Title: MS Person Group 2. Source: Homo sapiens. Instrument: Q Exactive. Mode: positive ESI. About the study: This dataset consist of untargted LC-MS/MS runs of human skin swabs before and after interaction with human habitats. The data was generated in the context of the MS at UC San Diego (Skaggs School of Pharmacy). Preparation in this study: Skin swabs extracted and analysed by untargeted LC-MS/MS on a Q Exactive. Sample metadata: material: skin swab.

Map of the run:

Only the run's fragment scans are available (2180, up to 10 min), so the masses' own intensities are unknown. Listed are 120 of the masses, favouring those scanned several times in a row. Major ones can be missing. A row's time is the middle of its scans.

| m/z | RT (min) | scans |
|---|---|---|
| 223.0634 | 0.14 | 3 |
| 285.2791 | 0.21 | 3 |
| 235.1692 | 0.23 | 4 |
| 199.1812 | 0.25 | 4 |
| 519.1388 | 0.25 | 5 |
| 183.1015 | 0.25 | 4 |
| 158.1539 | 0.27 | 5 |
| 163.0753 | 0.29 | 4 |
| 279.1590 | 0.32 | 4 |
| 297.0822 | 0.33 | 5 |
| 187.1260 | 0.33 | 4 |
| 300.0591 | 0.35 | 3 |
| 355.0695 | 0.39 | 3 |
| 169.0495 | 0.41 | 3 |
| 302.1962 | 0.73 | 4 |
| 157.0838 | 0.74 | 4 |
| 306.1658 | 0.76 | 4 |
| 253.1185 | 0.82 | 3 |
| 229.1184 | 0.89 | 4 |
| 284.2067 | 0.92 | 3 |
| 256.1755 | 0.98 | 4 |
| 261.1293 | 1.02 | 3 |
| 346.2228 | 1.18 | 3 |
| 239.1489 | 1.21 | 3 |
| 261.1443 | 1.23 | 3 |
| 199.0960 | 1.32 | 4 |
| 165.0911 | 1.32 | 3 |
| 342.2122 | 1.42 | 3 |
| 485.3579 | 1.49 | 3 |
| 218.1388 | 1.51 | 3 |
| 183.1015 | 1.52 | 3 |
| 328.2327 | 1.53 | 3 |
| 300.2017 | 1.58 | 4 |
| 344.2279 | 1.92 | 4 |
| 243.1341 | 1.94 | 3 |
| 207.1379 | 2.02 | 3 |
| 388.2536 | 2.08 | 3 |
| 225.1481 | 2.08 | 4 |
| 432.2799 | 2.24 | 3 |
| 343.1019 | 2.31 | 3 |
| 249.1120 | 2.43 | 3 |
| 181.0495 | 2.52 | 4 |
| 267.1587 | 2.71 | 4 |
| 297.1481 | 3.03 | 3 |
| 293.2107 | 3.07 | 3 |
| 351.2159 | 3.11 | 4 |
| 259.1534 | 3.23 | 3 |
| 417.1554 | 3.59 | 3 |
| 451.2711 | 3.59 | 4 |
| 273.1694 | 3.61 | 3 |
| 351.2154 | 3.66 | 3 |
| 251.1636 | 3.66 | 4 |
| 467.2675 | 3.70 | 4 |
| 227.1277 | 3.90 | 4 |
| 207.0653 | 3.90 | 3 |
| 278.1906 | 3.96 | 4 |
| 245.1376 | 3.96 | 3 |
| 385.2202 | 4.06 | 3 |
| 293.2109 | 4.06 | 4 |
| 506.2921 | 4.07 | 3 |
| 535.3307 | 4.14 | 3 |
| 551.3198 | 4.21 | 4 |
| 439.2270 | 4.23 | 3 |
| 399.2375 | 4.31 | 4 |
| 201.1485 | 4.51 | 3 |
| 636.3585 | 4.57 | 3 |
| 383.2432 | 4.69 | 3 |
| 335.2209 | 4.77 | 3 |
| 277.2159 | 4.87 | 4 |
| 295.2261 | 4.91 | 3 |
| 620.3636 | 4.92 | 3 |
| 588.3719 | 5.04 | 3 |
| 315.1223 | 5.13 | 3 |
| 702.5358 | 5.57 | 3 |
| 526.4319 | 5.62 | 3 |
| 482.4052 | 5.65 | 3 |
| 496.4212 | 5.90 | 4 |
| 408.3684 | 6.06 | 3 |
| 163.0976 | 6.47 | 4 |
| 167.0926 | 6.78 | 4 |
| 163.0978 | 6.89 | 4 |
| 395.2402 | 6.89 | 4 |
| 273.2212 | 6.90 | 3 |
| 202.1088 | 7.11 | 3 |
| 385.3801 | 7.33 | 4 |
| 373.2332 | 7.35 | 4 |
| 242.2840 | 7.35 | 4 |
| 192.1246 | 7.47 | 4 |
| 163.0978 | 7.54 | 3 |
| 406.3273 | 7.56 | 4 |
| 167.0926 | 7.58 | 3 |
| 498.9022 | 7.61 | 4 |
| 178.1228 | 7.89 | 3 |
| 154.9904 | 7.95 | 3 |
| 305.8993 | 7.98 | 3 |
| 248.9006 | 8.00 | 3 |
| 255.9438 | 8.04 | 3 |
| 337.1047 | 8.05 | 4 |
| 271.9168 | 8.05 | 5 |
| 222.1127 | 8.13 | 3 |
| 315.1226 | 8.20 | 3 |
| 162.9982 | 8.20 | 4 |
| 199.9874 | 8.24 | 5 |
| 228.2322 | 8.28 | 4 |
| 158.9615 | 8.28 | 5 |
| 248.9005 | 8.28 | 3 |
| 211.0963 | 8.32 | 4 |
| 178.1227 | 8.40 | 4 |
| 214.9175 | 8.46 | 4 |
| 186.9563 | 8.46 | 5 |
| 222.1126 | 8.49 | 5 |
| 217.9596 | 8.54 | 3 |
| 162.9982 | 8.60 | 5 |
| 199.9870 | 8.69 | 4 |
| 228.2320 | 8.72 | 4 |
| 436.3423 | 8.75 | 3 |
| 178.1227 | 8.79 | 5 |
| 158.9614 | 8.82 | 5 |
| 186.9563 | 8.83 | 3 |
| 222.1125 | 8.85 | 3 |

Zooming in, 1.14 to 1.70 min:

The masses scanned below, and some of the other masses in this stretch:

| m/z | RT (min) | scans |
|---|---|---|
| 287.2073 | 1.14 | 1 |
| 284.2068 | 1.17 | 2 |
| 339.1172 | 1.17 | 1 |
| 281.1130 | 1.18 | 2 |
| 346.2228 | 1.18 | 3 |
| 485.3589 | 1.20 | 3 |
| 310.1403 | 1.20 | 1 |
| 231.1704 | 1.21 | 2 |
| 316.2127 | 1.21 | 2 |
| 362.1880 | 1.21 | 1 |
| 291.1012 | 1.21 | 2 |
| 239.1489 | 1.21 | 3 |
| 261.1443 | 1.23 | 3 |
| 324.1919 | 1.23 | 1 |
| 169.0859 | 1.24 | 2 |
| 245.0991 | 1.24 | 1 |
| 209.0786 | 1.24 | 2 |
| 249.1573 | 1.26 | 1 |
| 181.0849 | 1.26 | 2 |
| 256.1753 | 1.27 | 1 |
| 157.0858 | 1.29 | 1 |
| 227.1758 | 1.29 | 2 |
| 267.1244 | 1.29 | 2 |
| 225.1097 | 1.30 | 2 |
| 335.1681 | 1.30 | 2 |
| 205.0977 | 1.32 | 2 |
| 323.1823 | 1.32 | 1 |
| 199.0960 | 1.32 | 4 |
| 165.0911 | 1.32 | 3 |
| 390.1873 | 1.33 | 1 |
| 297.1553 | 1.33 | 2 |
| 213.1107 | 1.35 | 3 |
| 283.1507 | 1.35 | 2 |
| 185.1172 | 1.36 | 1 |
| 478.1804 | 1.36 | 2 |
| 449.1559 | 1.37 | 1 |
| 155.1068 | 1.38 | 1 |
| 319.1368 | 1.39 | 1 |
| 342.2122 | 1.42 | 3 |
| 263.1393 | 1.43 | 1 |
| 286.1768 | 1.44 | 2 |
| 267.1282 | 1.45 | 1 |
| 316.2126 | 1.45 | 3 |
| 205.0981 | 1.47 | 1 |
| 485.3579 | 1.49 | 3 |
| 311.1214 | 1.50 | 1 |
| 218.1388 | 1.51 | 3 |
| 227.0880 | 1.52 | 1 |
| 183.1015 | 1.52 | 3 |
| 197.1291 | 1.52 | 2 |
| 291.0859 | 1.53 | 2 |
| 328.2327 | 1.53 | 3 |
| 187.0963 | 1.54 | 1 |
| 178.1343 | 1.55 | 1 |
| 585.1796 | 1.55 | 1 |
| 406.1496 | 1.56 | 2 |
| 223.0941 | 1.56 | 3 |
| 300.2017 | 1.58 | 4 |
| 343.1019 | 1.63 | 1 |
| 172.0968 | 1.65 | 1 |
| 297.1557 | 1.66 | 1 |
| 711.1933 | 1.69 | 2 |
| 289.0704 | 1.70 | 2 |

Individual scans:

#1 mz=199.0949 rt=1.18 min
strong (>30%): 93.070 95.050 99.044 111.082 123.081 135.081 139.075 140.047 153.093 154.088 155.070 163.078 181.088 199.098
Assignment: Low-mass fragments fit 155.070 C8H11O3+, 135.081 C9H11O+, 123.081 C8H11O+, 99.044 C5H7O2+.

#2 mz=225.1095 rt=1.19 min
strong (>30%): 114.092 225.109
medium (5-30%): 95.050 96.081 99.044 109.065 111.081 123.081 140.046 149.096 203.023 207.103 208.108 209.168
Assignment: Tentative composition C10H18NaO4+.

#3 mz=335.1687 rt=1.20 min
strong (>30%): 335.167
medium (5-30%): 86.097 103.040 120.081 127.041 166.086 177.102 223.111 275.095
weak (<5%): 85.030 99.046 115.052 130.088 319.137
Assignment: Low-mass fragments fit 120.081 C8H10N+, 86.097 C5H12N+.

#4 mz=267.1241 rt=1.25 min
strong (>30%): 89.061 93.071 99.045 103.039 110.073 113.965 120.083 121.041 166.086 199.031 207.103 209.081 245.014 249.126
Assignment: Precursor loses C2H4O2 to 207.103. Low-mass fragments fit 103.039 C4H7O3+.

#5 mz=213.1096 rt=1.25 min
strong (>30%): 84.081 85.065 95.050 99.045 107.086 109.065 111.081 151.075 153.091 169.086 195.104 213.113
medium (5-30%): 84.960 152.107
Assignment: Low-mass fragments fit 85.065 C5H9O+.

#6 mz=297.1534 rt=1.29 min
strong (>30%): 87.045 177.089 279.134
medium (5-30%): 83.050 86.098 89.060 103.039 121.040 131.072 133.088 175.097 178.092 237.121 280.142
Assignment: Low-mass fragments fit 103.039 C4H7O3+, 89.060 C4H9O2+, 83.050 C5H7O+.

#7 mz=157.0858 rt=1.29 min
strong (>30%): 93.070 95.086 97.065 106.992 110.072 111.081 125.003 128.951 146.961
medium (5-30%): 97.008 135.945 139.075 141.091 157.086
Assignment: Likely formula C8H12O3 ([M+H]+, ion C8H13O3+).

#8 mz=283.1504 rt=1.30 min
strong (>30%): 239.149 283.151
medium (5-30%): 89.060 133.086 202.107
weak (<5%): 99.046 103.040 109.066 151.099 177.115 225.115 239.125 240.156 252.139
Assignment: Ranked ion formulas (unconfirmed): C10H23N2O7+ 0.20. Low-mass fragments fit 133.086 C6H13O3+, 89.060 C4H9O2+.

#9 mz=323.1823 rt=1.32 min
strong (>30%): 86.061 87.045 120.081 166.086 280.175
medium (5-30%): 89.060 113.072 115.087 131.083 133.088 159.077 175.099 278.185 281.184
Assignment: Low-mass fragments fit 159.077 C6H11N2O3+, 120.081 C8H10N+, 115.087 C5H11N2O+, 89.060 C4H9O2+, 87.045 C4H7O2+, 86.061 C4H8NO+.

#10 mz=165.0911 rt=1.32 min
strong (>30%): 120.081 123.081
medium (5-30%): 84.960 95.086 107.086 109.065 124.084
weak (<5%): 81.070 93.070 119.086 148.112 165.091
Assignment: Precursor loses C2H2O to 123.081. Low-mass fragments fit 123.081 C8H11O+, 120.081 C8H10N+, 109.065 C7H9O+, 107.086 C8H11+, 95.086 C7H11+.

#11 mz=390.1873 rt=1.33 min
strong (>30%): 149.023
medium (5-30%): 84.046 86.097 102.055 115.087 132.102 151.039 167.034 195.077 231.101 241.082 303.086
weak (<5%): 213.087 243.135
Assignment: [M+H]+ of C16H27N3O8; a weak lead is Glu-Glu-Ile, CCC(C)C(NC(=O)C(CCC(=O)O)NC(=O)C(N)CCC(=O)O)C(=O)O or something close to it. Estimated probability 0.51. Likely class: Polypeptides.
Assigned peaks:
86.097 C5H12N+
102.055 C4H8NO2+
115.087 C5H11N2O+
132.102 C6H14NO2+
149.023 C8H5O3+
151.039 C8H7O3+
167.034 C8H7O4+
195.077 C9H11N2O3+
213.087 C9H13N2O4+
231.101 C14H15O3+
241.082 C10H13N2O5+
243.135 C11H19N2O4+

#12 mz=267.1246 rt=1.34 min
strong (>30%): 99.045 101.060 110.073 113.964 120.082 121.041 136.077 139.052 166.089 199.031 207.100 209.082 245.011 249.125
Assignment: Low-mass fragments fit 101.060 C5H9O2+.

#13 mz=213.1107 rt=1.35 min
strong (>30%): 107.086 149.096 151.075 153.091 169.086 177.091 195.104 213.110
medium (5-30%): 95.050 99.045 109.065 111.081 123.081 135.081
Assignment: Precursor loses CH2O2 + H2O to 149.096. Low-mass fragments fit 135.081 C9H11O+, 123.081 C8H11O+, 111.081 C7H11O+, 109.065 C7H9O+, 107.086 C8H11+, 99.045 C5H7O2+, 95.050 C6H7O+.

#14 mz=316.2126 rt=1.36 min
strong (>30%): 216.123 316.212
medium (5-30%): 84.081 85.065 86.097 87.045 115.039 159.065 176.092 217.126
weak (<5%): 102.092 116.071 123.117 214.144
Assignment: Tentatively COC(=O)CCC(=O)OCCN1C(C)(C)CC(O)CC1(C)C (C16H29NO5, [M+H]+). Estimated probability 0.62.
Assigned peaks:
84.081 C5H10N+
85.065 C5H9O+
86.097 C5H12N+
87.045 C4H7O2+
102.092 C5H12NO+
115.039 C5H7O3+
116.071 C5H10NO2+
123.117 C9H15+
159.065 C7H11O4+
176.092 C7H14NO4+
214.144 C11H20NO3+
216.123 C10H18NO4+
316.212 C16H30NO5+ (precursor)
Possible structures for C16H29NO5 [M+H]+ (probability):
COC(=O)CCC(=O)OCCN1C(C)(C)CC(O)CC1(C)C 62%
C=C(CC(=O)OC)OOCCN1C(C)(C)CC(O)CC1(C)C 6%
COC(=O)CCC(=O)OCCN1C(C)(C)CCC(O)C1(C)C 3%
other 29%

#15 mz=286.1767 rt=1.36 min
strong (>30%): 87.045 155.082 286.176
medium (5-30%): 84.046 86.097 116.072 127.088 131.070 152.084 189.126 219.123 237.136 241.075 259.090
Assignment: Low-mass fragments fit 155.082 C7H11N2O2+, 87.045 C4H7O2+, 86.097 C5H12N+.

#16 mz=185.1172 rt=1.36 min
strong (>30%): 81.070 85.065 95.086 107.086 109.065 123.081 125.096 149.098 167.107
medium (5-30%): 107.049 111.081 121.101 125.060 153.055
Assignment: Precursor loses H2O to 167.107, C2H4O2 to 125.096, CH2O2 + H2O to 121.101. Low-mass fragments fit 125.096 C8H13O+, 125.060 C7H9O2+, 123.081 C8H11O+, 121.101 C9H13+, 111.081 C7H11O+, 109.065 C7H9O+, 107.086 C8H11+, 95.086 C7H11+, 85.065 C5H9O+, 81.070 C6H9+.

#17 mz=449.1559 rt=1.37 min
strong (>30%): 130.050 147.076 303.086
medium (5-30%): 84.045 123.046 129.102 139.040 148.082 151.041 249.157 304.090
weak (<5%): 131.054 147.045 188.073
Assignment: Likely formula C21H24N2O9 ([M+H]+, ion C21H25N2O9+). Estimated probability 0.88.
Assigned peaks:
84.045 C4H6NO+
129.102 C6H13N2O+
130.050 C5H8NO3+
147.076 C5H11N2O3+
303.086 C16H15O6+
Possible structures for C21H24N2O9 [M+H]+ (probability):
NC(=O)CCC(NCc1c(O)cc(O)c2c1OC(c1ccc(O)c(O)c1)C(O)C2)C(=O)O (in silico) 15%
other 85%

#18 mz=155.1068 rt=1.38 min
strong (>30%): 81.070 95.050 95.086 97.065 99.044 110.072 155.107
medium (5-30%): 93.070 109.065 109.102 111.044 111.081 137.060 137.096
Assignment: Likely formula C9H14O2 ([M+H]+, ion C9H15O2+). Estimated probability 0.82.
Assigned peaks:
81.070 C6H9+ loss of C3H6O2
93.070 C7H9+ loss of C2H6O2
95.050 C6H7O+ loss of C3H8O
95.086 C7H11+ loss of C2H4O2
97.065 C6H9O+ loss of C3H6O
99.044 C5H7O2+ loss of C4H8
109.065 C7H9O+ loss of C2H6O
109.102 C8H13+ loss of CH2O2
111.044 C6H7O2+ loss of C3H8
111.081 C7H11O+ loss of C2H4O
137.096 C9H13O+ loss of H2O
155.107 C9H15O2+ (precursor)

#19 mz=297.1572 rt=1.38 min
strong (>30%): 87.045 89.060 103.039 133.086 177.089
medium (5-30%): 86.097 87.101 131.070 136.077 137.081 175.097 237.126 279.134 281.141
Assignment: Reads as magnesium adduct ion (MgC17H23NO2+). Estimated probability 0.78.

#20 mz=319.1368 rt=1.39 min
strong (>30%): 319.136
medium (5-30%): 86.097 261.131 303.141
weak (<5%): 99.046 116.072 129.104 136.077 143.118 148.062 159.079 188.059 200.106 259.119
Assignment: Low-mass fragments fit 143.118 C7H15N2O+, 86.097 C5H12N+.

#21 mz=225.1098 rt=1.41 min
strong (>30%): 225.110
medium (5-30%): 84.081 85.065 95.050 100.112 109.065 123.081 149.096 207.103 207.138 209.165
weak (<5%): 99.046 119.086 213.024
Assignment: Low-mass fragments fit 85.065 C5H9O+, 84.081 C5H10N+.

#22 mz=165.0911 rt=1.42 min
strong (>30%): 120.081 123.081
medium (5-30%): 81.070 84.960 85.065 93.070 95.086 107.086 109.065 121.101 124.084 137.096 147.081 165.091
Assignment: Precursor loses C2H2O to 123.081. Low-mass fragments fit 137.096 C9H13O+, 123.081 C8H11O+, 121.101 C9H13+, 120.081 C8H10N+, 109.065 C7H9O+, 107.086 C8H11+, 95.086 C7H11+, 93.070 C7H9+, 85.065 C5H9O+, 81.070 C6H9+.

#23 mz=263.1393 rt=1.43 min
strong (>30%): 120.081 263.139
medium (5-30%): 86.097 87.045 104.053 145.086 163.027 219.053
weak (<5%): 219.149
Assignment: Likely formula C14H18N2O3 ([M+H]+, ion C14H19N2O3+). Estimated probability 0.90.
Assigned peaks:
86.097 C5H12N+
87.045 C4H7O2+
120.081 C8H10N+
145.086 C7H13O3+
263.139 C14H19N2O3+ (precursor)

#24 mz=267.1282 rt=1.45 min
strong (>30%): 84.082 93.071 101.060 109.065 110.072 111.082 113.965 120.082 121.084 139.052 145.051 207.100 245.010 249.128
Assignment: Low-mass fragments fit 109.065 C7H9O+, 101.060 C5H9O2+.

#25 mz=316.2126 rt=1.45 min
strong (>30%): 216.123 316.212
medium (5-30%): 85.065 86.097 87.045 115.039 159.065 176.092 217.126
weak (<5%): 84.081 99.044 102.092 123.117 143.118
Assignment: Tentatively COC(=O)CCC(=O)OCCN1C(C)(C)CC(O)CC1(C)C (C16H29NO5, [M+H]+). Estimated probability 0.64.
Assigned peaks:
84.081 C5H10N+
85.065 C5H9O+
86.097 C5H12N+
87.045 C4H7O2+
99.044 C5H7O2+
102.092 C5H12NO+
115.039 C5H7O3+
123.117 C9H15+
159.065 C7H11O4+
176.092 C7H14NO4+
216.123 C10H18NO4+
316.212 C16H30NO5+ (precursor)
Possible structures for C16H29NO5 [M+H]+ (probability):
COC(=O)CCC(=O)OCCN1C(C)(C)CC(O)CC1(C)C 64%
C=C(CC(=O)OC)OOCCN1C(C)(C)CC(O)CC1(C)C 6%
COC(=O)CCC(=O)OCCN1C(C)(C)CCC(O)C1(C)C 3%
other 27%

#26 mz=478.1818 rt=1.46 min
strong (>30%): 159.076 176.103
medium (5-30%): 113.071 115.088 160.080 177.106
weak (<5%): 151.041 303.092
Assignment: Low-mass fragments fit 159.076 C6H11N2O3+, 113.071 C5H9N2O+.

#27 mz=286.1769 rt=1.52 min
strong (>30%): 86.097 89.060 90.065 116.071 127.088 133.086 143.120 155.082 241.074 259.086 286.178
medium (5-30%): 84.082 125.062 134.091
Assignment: Low-mass fragments fit 155.082 C7H11N2O2+, 133.086 C6H13O3+, 116.071 C5H10NO2+, 89.060 C4H9O2+, 86.097 C5H12N+.

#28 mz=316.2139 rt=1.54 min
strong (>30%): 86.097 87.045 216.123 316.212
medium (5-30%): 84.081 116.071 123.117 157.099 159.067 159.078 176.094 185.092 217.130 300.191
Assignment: Tentative composition C16H30NO5+. Estimated probability 0.71.
Assigned peaks:
84.081 C5H10N+
86.097 C5H12N+
87.045 C4H7O2+
116.071 C5H10NO2+
123.117 C9H15+
216.123 C10H18NO4+
316.212 C16H30NO5+ (precursor)
Possible structures for C16H29NO5 [M+H]+ (probability):
COC(=O)CCC(=O)OCCN1C(C)(C)CC(O)CC1(C)C 42%
other 58%

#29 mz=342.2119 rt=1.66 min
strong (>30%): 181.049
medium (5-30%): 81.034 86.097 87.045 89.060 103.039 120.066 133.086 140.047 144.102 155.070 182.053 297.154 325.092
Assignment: Tentative composition C14H32NO8+. Estimated probability 0.67.
Assigned peaks:
81.034 C5H5O+
87.045 C4H7O2+
89.060 C4H9O2+
103.039 C4H7O3+
133.086 C6H13O3+
155.070 C8H11O3+
181.049 C9H9O4+
297.154 C12H25O8+ loss of C2H7N

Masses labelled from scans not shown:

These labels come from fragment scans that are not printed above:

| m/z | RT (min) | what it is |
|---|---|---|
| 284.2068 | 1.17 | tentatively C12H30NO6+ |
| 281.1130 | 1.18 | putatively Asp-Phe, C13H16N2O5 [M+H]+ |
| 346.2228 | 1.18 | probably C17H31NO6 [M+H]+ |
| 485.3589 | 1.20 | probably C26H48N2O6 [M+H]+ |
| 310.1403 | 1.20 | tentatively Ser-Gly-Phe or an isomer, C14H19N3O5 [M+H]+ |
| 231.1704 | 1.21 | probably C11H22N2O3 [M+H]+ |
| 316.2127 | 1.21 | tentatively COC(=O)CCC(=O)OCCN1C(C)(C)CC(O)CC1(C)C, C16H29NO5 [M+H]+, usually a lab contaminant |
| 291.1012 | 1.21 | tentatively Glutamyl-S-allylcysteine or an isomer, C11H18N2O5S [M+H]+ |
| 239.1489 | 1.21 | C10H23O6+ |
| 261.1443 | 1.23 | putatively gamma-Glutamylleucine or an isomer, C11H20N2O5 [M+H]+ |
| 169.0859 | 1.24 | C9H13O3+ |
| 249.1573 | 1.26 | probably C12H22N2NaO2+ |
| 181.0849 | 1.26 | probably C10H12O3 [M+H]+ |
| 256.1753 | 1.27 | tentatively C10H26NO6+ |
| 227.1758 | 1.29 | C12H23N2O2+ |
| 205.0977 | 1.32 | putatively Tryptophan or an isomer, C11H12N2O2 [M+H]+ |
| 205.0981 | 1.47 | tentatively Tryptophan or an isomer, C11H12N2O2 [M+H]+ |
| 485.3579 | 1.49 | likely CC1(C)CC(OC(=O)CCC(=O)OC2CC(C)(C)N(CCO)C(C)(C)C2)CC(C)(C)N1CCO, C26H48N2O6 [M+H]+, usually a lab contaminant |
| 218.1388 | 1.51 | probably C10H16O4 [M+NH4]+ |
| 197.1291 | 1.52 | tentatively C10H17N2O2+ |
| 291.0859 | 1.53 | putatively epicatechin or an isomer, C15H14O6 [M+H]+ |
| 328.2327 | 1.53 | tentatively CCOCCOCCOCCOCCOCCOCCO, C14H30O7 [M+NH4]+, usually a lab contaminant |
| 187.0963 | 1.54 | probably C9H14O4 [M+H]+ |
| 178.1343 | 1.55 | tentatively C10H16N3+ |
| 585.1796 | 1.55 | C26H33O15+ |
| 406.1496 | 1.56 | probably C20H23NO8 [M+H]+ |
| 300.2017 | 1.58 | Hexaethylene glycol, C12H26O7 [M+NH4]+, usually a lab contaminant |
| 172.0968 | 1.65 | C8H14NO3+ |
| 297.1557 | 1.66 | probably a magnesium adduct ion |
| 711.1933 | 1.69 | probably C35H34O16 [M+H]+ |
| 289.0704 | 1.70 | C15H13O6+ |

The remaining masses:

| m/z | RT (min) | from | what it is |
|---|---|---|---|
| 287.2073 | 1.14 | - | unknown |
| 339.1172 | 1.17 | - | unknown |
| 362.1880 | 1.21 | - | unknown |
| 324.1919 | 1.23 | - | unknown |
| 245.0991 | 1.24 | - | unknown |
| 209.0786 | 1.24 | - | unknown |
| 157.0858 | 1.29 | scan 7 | probably C8H12O3 [M+H]+ |
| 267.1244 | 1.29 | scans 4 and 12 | unknown |
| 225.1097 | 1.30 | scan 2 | tentatively C10H18NaO4+ |
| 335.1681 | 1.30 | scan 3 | unknown |
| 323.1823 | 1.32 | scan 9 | unknown |
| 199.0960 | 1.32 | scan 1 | unknown |
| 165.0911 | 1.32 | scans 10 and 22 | unknown |
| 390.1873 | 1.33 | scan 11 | tentatively Glu-Glu-Ile or an isomer, C16H27N3O8 [M+H]+ |
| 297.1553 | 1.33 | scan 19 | probably a magnesium adduct ion |
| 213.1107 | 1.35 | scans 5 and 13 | unknown |
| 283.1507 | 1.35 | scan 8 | unknown |
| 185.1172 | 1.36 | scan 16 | unknown |
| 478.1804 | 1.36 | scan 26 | unknown |
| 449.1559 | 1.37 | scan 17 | probably C21H24N2O9 [M+H]+ |
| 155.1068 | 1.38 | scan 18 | probably C9H14O2 [M+H]+ |
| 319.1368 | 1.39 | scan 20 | unknown |
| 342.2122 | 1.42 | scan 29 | tentatively C14H32NO8+ |
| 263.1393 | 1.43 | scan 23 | probably C14H18N2O3 [M+H]+ |
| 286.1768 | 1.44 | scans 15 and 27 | unknown |
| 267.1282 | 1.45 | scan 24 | unknown |
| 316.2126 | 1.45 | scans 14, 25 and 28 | tentatively COC(=O)CCC(=O)OCCN1C(C)(C)CC(O)CC1(C)C, C16H29NO5 [M+H]+, usually a lab contaminant |
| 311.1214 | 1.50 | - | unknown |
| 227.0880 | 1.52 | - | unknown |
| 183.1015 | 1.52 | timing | probably [M+H-H2O]+ of the molecule that gives 218.1388 (C10H16O4) |
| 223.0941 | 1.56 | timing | probably [M+Na]+ of the molecule that gives 218.1388 (C10H16O4) |
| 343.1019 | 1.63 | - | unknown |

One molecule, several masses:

- At 1.51 min, 3 masses probably come from one molecule, C10H16O4: 218.1388 [M+NH4]+, 223.0941 [M+Na]+ and 183.1015 [M+H-H2O]+.